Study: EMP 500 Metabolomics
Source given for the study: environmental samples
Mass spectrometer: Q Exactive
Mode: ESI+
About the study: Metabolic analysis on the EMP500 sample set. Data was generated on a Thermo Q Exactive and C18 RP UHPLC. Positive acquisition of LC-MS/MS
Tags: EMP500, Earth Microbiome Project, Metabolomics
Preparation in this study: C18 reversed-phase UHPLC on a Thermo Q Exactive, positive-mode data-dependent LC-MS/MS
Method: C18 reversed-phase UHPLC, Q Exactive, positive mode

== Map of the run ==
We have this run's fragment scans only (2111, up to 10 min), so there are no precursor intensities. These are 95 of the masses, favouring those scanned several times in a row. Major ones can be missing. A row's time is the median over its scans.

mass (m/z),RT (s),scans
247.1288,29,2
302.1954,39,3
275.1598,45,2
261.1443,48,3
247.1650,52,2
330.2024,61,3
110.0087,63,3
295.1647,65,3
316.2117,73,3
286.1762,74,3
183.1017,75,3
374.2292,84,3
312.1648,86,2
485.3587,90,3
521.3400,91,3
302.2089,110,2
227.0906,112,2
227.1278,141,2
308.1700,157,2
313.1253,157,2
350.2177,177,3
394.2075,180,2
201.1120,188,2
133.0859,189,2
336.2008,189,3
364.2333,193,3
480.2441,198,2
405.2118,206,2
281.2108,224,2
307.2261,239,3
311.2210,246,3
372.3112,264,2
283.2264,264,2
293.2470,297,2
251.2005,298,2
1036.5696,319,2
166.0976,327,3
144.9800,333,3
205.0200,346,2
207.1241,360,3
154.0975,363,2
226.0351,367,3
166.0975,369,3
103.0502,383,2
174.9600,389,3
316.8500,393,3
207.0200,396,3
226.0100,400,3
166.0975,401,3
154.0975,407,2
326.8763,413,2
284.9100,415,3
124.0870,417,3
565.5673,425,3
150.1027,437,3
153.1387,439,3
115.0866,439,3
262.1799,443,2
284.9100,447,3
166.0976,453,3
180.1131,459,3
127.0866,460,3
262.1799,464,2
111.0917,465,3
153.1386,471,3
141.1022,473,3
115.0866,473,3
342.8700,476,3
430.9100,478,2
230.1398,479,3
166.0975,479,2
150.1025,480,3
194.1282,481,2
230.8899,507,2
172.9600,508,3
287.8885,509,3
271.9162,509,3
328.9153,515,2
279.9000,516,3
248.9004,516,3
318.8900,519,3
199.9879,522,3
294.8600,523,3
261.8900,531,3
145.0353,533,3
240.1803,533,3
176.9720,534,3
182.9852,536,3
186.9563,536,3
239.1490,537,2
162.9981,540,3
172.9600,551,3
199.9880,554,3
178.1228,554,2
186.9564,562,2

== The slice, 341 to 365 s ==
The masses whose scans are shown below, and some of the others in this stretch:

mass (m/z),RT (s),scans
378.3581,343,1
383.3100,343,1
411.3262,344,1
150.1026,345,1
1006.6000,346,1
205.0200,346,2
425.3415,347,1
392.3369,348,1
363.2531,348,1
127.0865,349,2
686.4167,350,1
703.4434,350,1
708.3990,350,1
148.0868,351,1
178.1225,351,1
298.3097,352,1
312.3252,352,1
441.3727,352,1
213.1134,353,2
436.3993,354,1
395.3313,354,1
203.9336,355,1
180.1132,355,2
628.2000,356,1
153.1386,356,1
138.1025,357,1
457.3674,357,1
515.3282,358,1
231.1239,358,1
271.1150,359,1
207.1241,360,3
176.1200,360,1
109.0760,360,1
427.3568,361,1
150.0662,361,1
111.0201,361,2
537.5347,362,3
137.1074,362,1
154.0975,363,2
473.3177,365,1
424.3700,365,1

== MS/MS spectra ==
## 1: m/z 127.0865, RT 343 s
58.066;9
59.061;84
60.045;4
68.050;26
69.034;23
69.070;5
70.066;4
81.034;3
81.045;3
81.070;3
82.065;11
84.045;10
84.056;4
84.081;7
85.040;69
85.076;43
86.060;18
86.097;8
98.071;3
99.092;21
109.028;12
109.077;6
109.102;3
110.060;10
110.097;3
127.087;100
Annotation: Ion C6H11N2O+, likely [M+H]+ of C6H10N2O; structure open. Estimated probability 0.91.
Peak assignments: 127.087 = C6H11N2O+ (precursor) | 110.060 = C6H8NO+ (NH3 lost) | 109.077 = C6H9N2+ (H2O lost) | 99.092 = C5H11N2+ (CO lost) | 86.060 = C4H8NO+ (C2H3N lost) | 85.076 = C4H9N2+ (C2H2O lost) | 85.040 = C3H5N2O+ (C3H6 lost) | 84.081 = C5H10N+ (HNCO lost) | 84.045 = C4H6NO+ (C2H5N lost) | 82.065 = C5H8N+ (CH3NO lost) | 70.066 = C4H8N+ (C2H3NO lost) | 69.070 = C5H9+ (CH2N2O lost) | 69.034 = C4H5O+ (C2H6N2 lost) | 68.050 = C4H6N+ (C2H5NO lost) | 60.045 = C2H6NO+ (C4H5N lost) | 59.061 = C2H7N2+ (C4H4O lost) | 58.066 = C3H8N+ (C3H3NO lost)
Candidates for C6H10N2O [M+H]+, with the chance of each: 27% 2,4-dimethyl-4,5-dihydro-1H-pyrimidin-6-one, CC1=NC(C)CC(=O)N1 | 6% 2-methyl-1,4,5,6-tetrahydro-1,3-diazepin-7-one, CC1=NCCCC(=O)N1 | 67% not listed

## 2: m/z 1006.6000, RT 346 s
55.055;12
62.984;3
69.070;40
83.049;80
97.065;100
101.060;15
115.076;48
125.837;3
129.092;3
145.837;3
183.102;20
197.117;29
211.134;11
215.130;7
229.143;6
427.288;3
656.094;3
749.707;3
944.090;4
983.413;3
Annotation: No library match. Formula: undetermined. By mass alone: 101.060 C5H9O2+, 69.070 C5H9+, 55.055 C4H7+.

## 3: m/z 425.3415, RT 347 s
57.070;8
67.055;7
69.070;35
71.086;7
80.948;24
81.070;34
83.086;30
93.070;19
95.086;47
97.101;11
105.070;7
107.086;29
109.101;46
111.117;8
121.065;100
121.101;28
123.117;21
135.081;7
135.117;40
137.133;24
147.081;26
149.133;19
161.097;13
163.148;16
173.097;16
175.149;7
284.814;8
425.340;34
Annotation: Ion C29H45O2+, likely [M+H]+ of C29H44O2; structure open. Estimated probability 0.82.
Peak assignments: 425.340 = C29H45O2+ (precursor) | 175.149 = C13H19+ | 173.097 = C12H13O+ | 163.148 = C12H19+ | 161.097 = C11H13O+ | 149.133 = C11H17+ | 147.081 = C10H11O+ | 137.133 = C10H17+ | 135.117 = C10H15+ | 135.081 = C9H11O+ | 123.117 = C9H15+ | 121.101 = C9H13+ | 121.065 = C8H9O+ | 111.117 = C8H15+ | 109.101 = C8H13+ | 107.086 = C8H11+ | 105.070 = C8H9+ | 97.101 = C7H13+ | 95.086 = C7H11+ | 93.070 = C7H9+ | 83.086 = C6H11+ | 81.070 = C6H9+ | 71.086 = C5H11+ | 69.070 = C5H9+ | 67.055 = C5H7+ | 57.070 = C4H9+

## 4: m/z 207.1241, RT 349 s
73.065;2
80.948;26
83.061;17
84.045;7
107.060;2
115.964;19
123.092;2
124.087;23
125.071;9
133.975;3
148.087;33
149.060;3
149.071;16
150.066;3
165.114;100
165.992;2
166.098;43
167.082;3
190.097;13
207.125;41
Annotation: Ion formula C10H15N4O+; adduct and structure open. Estimated probability 1.00.
Peak assignments: 207.125 = C10H15N4O+ (precursor) | 190.097 = C10H12N3O+ (NH3 lost) | 166.098 = C8H12N3O+ (C2H3N lost) | 165.114 = C8H13N4+ (C2H2O lost) | 149.071 = C8H9N2O+ (C2H6N2 lost) | 148.087 = C8H10N3+ (C2H5NO lost) | 125.071 = C6H9N2O+ (C4H6N2 lost) | 124.087 = C6H10N3+ (C4H5NO lost) | 84.045 = C4H6NO+ | 83.061 = C4H7N2+

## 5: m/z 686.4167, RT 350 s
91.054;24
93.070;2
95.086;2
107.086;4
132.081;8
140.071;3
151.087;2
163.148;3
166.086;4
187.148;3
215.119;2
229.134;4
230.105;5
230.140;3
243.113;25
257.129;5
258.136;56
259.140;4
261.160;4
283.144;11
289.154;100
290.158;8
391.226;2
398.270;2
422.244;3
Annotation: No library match. Formula: undetermined. By mass alone: 132.081 C9H10N+, 91.054 C7H7+.

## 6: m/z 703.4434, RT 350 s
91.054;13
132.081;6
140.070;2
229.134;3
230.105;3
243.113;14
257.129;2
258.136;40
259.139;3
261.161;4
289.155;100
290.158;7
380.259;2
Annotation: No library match. Formula: undetermined. By mass alone: 132.081 C9H10N+, 91.054 C7H7+.

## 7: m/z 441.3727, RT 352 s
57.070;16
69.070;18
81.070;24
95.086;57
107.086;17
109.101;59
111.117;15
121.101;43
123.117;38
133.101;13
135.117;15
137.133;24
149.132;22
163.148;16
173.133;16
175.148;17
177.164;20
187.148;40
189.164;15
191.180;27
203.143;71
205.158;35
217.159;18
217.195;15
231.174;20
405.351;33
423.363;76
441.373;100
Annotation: Ion formula C30H49O2+; adduct and structure open. Estimated probability 1.00.
Peak assignments: 441.373 = C30H49O2+ (precursor) | 423.363 = C30H47O+ (H2O lost) | 405.351 = C30H45+ (2 H2O lost) | 231.174 = C16H23O+ | 217.195 = C16H25+ | 217.159 = C15H21O+ | 205.158 = C14H21O+ | 203.143 = C14H19O+ | 191.180 = C14H23+ | 189.164 = C14H21+ | 187.148 = C14H19+ | 177.164 = C13H21+ | 175.148 = C13H19+ | 173.133 = C13H17+ | 163.148 = C12H19+ | 149.132 = C11H17+ | 137.133 = C10H17+ | 135.117 = C10H15+ | 133.101 = C10H13+ | 123.117 = C9H15+ | 121.101 = C9H13+ | 111.117 = C8H15+ | 109.101 = C8H13+ | 107.086 = C8H11+ | 95.086 = C7H11+ | 81.070 = C6H9+ | 69.070 = C5H9+ | 57.070 = C4H9+

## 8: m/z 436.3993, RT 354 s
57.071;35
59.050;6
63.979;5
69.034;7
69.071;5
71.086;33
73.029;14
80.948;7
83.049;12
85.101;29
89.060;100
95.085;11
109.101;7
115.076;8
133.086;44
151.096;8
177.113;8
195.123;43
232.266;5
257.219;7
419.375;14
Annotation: Tentatively 2-[2-[2-(2-hexadecoxyethoxy)ethoxy]ethoxy]ethanol, CCCCCCCCCCCCCCCCOCCOCCOCCOCCO or a related isomer (C24H50O5, [M+NH4]+). Estimated probability 0.52. Likely class: Organooxygen compounds.
Peak assignments: 419.375 = C24H51O5+ (NH3 lost) | 195.123 = C8H19O5+ | 151.096 = C6H15O4+ | 115.076 = C6H11O2+ | 109.101 = C8H13+ | 95.085 = C7H11+ | 85.101 = C6H13+ | 83.049 = C5H7O+ | 73.029 = C3H5O2+ | 71.086 = C5H11+ | 69.071 = C5H9+ | 69.034 = C4H5O+ | 59.050 = C3H7O+ | 57.071 = C4H9+
Candidates for C24H50O5 [M+NH4]+, with the chance of each: 43% 2-[2-[2-(2-hexadecoxyethoxy)ethoxy]ethoxy]ethanol, CCCCCCCCCCCCCCCCOCCOCCOCCOCCO | 57% not listed

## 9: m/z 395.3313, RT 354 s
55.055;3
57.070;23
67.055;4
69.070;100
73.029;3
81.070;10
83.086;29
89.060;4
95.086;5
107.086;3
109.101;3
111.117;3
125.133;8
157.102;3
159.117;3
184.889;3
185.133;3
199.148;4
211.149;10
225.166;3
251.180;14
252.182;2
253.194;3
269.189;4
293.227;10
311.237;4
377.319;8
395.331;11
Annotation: Ion formula C28H43O+; adduct and structure open. Estimated probability 1.00. Likely class: Steroids and steroid derivatives.
Peak assignments: 395.331 = C28H43O+ (precursor) | 377.319 = C28H41+ (H2O lost) | 311.237 = C22H31O+ (C6H12 lost) | 293.227 = C22H29+ | 269.189 = C19H25O+ | 251.180 = C19H23+ | 211.149 = C16H19+ | 125.133 = C9H17+ | 95.086 = C7H11+ | 83.086 = C6H11+ | 81.070 = C6H9+ | 69.070 = C5H9+ | 57.070 = C4H9+

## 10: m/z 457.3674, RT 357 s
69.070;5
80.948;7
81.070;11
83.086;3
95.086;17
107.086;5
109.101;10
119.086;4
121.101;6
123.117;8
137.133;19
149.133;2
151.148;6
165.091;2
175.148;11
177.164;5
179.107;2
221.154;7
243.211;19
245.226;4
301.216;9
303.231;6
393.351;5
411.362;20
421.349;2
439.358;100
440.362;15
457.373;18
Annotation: Ion C30H49O3+, likely [M+H]+ of C30H48O3; structure open. Estimated probability 0.97.
Peak assignments: 457.373 = C30H49O3+ (precursor) | 439.358 = C30H47O2+ (H2O lost) | 411.362 = C29H47O+ (CH2O2 lost) | 393.351 = C29H45+ (CH2O2 + H2O lost) | 303.231 = C20H31O2+ | 301.216 = C20H29O2+ | 245.226 = C18H29+ | 243.211 = C18H27+ | 221.154 = C14H21O2+ | 177.164 = C13H21+ | 175.148 = C13H19+ | 151.148 = C11H19+ | 137.133 = C10H17+ | 123.117 = C9H15+ | 121.101 = C9H13+ | 109.101 = C8H13+ | 107.086 = C8H11+ | 95.086 = C7H11+ | 81.070 = C6H9+ | 69.070 = C5H9+

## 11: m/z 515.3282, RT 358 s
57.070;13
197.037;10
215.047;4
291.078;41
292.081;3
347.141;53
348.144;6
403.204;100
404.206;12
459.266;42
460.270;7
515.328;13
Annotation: Ion C31H48O4P+, likely [M+H]+ of C31H47O4P; structure open. Estimated probability 0.89.
Peak assignments: 515.328 = C31H48O4P+ (precursor) | 459.266 = C27H40O4P+ (C4H8 lost) | 403.204 = C23H32O4P+ | 347.141 = C19H24O4P+ | 291.078 = C15H16O4P+ | 215.047 = C9H12O4P+ | 197.037 = C9H10O3P+ | 57.070 = C4H9+
Candidates for C31H47O4P [M+H]+, with the chance of each: 6% CC(=O)CP(=O)(Oc1ccc(C(C)(C)C)cc1C(C)(C)C)Oc1ccc(C(C)(C)C)cc1C(C)(C)C (in silico) | 6% CC(C)(C)c1cc2c(c(C(C)(C)C)c1)OP(=O)(O)Oc1c(cc(C(C)(C)C)cc1C(C)(C)C)CCC2 | 88% not listed

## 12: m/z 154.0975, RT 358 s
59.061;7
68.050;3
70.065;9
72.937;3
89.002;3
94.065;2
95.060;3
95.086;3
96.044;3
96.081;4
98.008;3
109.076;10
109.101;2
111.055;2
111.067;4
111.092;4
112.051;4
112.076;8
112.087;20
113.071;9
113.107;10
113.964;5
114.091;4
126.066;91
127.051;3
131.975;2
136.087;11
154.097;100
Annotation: Ion C7H12N3O+, likely [M+H]+ of C7H11N3O; structure open. Estimated probability 0.86.
Peak assignments: 154.097 = C7H12N3O+ (precursor) | 136.087 = C7H10N3+ (H2O lost) | 126.066 = C5H8N3O+ (C2H4 lost) | 114.091 = C6H12NO+ (CN2 lost) | 113.071 = C5H9N2O+ (C2H3N lost) | 112.087 = C5H10N3+ (C2H2O lost) | 112.076 = C6H10NO+ (CH2N2 lost) | 112.051 = C4H6N3O+ (C3H6 lost) | 111.092 = C6H11N2+ (HNCO lost) | 109.076 = C6H9N2+ (CH3NO lost) | 96.081 = C6H10N+ (CH2N2O lost) | 70.065 = C4H8N+ (C3H4N2O lost) | 59.061 = C2H7N2+ (C5H5NO lost)
Candidates for C7H11N3O [M+H]+, with the chance of each: 23% N-Acetylhistamine, CC(=O)NCCc1c[nH]cn1 | 77% not listed

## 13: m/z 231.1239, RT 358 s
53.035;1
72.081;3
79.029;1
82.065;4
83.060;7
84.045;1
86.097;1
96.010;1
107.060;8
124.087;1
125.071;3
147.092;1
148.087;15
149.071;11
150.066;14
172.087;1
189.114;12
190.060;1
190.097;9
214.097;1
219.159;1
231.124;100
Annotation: Ion formula C12H15N4O+; adduct and structure open. Estimated probability 1.00.
Peak assignments: 231.124 = C12H15N4O+ (precursor) | 214.097 = C12H12N3O+ (NH3 lost) | 190.097 = C10H12N3O+ (C2H3N lost) | 189.114 = C10H13N4+ (C2H2O lost) | 172.087 = C10H10N3+ (C2H5NO lost) | 150.066 = C7H8N3O+ (C5H7N lost) | 149.071 = C8H9N2O+ (C4H6N2 lost) | 148.087 = C8H10N3+ (C4H5NO lost) | 147.092 = C9H11N2+ (C3H4N2O lost) | 125.071 = C6H9N2O+ | 124.087 = C6H10N3+ | 107.060 = C6H7N2+ | 84.045 = C4H6NO+ | 83.060 = C4H7N2+ | 82.065 = C5H8N+ | 79.029 = C4H3N2+ | 72.081 = C4H10N+

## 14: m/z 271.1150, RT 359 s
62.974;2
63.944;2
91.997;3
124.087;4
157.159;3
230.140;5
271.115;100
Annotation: Reads as inorganic or metal-containing ion. A better scan would help confirm this. Estimated probability 0.78.

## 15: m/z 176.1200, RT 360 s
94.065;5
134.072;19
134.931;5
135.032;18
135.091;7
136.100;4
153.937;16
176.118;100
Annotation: Best ion formula, uncertain: C10H14N3+.

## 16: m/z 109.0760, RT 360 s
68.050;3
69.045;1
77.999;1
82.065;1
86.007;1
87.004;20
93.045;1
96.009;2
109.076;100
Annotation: Ion C6H9N2+, likely [M+H]+ of C6H8N2; structure open.

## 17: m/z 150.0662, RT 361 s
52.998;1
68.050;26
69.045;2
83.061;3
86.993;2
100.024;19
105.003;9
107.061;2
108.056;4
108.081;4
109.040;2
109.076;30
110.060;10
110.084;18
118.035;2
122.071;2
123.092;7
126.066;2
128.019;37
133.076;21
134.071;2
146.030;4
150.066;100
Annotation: Best ion formula, uncertain: C7H8N3O+. A better scan would help confirm this.

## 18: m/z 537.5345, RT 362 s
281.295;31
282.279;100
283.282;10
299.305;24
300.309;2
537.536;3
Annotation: Tentatively N-[2-(hexadecanoylamino)ethyl]hexadecanamide, CCCCCCCCCCCCCCCC(=O)NCCNC(=O)CCCCCCCCCCCCCCC or a related isomer (C34H68N2O2, [M+H]+). Estimated probability 0.68. Likely class: Fatty Acyls.
Peak assignments: 537.536 = C34H69N2O2+ (precursor) | 299.305 = C18H39N2O+ | 282.279 = C18H36NO+ | 281.295 = C18H37N2+

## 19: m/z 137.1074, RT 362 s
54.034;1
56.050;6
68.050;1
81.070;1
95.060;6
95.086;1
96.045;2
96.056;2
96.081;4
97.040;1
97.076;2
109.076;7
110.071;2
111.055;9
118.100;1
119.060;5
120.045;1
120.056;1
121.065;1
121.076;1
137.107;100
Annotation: Ion formula C8H13N2+; adduct and structure open. Estimated probability 1.00.
Peak assignments: 137.107 = C8H13N2+ (precursor) | 121.076 = C7H9N2+ (CH4 lost) | 109.076 = C6H9N2+ (C2H4 lost) | 97.076 = C5H9N2+ (C3H4 lost) | 96.081 = C6H10N+ (C2H3N lost) | 95.086 = C7H11+ (CH2N2 lost) | 95.060 = C5H7N2+ (C3H6 lost) | 81.070 = C6H9+ (C2H4N2 lost) | 68.050 = C4H6N+ (C4H7N lost) | 56.050 = C3H6N+ (C5H7N lost) | 54.034 = C3H4N+ (C5H9N lost)

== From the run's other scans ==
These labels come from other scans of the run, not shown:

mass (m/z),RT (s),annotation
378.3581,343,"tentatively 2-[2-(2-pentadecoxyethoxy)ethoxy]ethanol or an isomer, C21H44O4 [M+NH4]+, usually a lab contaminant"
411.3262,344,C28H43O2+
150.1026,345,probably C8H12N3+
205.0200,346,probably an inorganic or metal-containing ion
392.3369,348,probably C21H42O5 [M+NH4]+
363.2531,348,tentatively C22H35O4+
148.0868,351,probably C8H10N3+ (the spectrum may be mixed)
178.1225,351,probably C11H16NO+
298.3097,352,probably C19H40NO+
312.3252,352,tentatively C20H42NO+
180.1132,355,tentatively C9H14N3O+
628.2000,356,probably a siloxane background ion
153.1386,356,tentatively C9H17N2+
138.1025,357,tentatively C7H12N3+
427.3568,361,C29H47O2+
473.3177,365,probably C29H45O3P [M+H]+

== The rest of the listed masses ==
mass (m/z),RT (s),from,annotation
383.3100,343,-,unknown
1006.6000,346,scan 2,unknown
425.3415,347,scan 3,probably C29H44O2 [M+H]+
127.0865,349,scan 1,probably C6H10N2O [M+H]+
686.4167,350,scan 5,unknown
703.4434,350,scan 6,unknown
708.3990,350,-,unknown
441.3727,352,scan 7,C30H49O2+
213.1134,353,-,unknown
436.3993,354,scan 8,"tentatively 2-[2-[2-(2-hexadecoxyethoxy)ethoxy]ethoxy]ethanol or an isomer, C24H50O5 [M+NH4]+, usually a lab contaminant"
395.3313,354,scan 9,C28H43O+
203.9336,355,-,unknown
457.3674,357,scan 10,probably C30H48O3 [M+H]+
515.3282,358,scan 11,probably C31H47O4P [M+H]+
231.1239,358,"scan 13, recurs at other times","C12H15N4O+ (perhaps background, or a peak's tail)"
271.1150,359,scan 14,probably an inorganic or metal-containing ion
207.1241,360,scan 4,C10H15N4O+
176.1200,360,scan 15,tentatively C10H14N3+
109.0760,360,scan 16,probably C6H8N2 [M+H]+
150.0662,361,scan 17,tentatively C7H8N3O+
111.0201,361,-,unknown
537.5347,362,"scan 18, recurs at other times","tentatively N-[2-(hexadecanoylamino)ethyl]hexadecanamide or an isomer, C34H68N2O2 [M+H]+, usually a lab contaminant (perhaps background, or a peak's tail)"
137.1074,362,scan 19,C8H13N2+
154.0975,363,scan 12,probably C7H11N3O [M+H]+
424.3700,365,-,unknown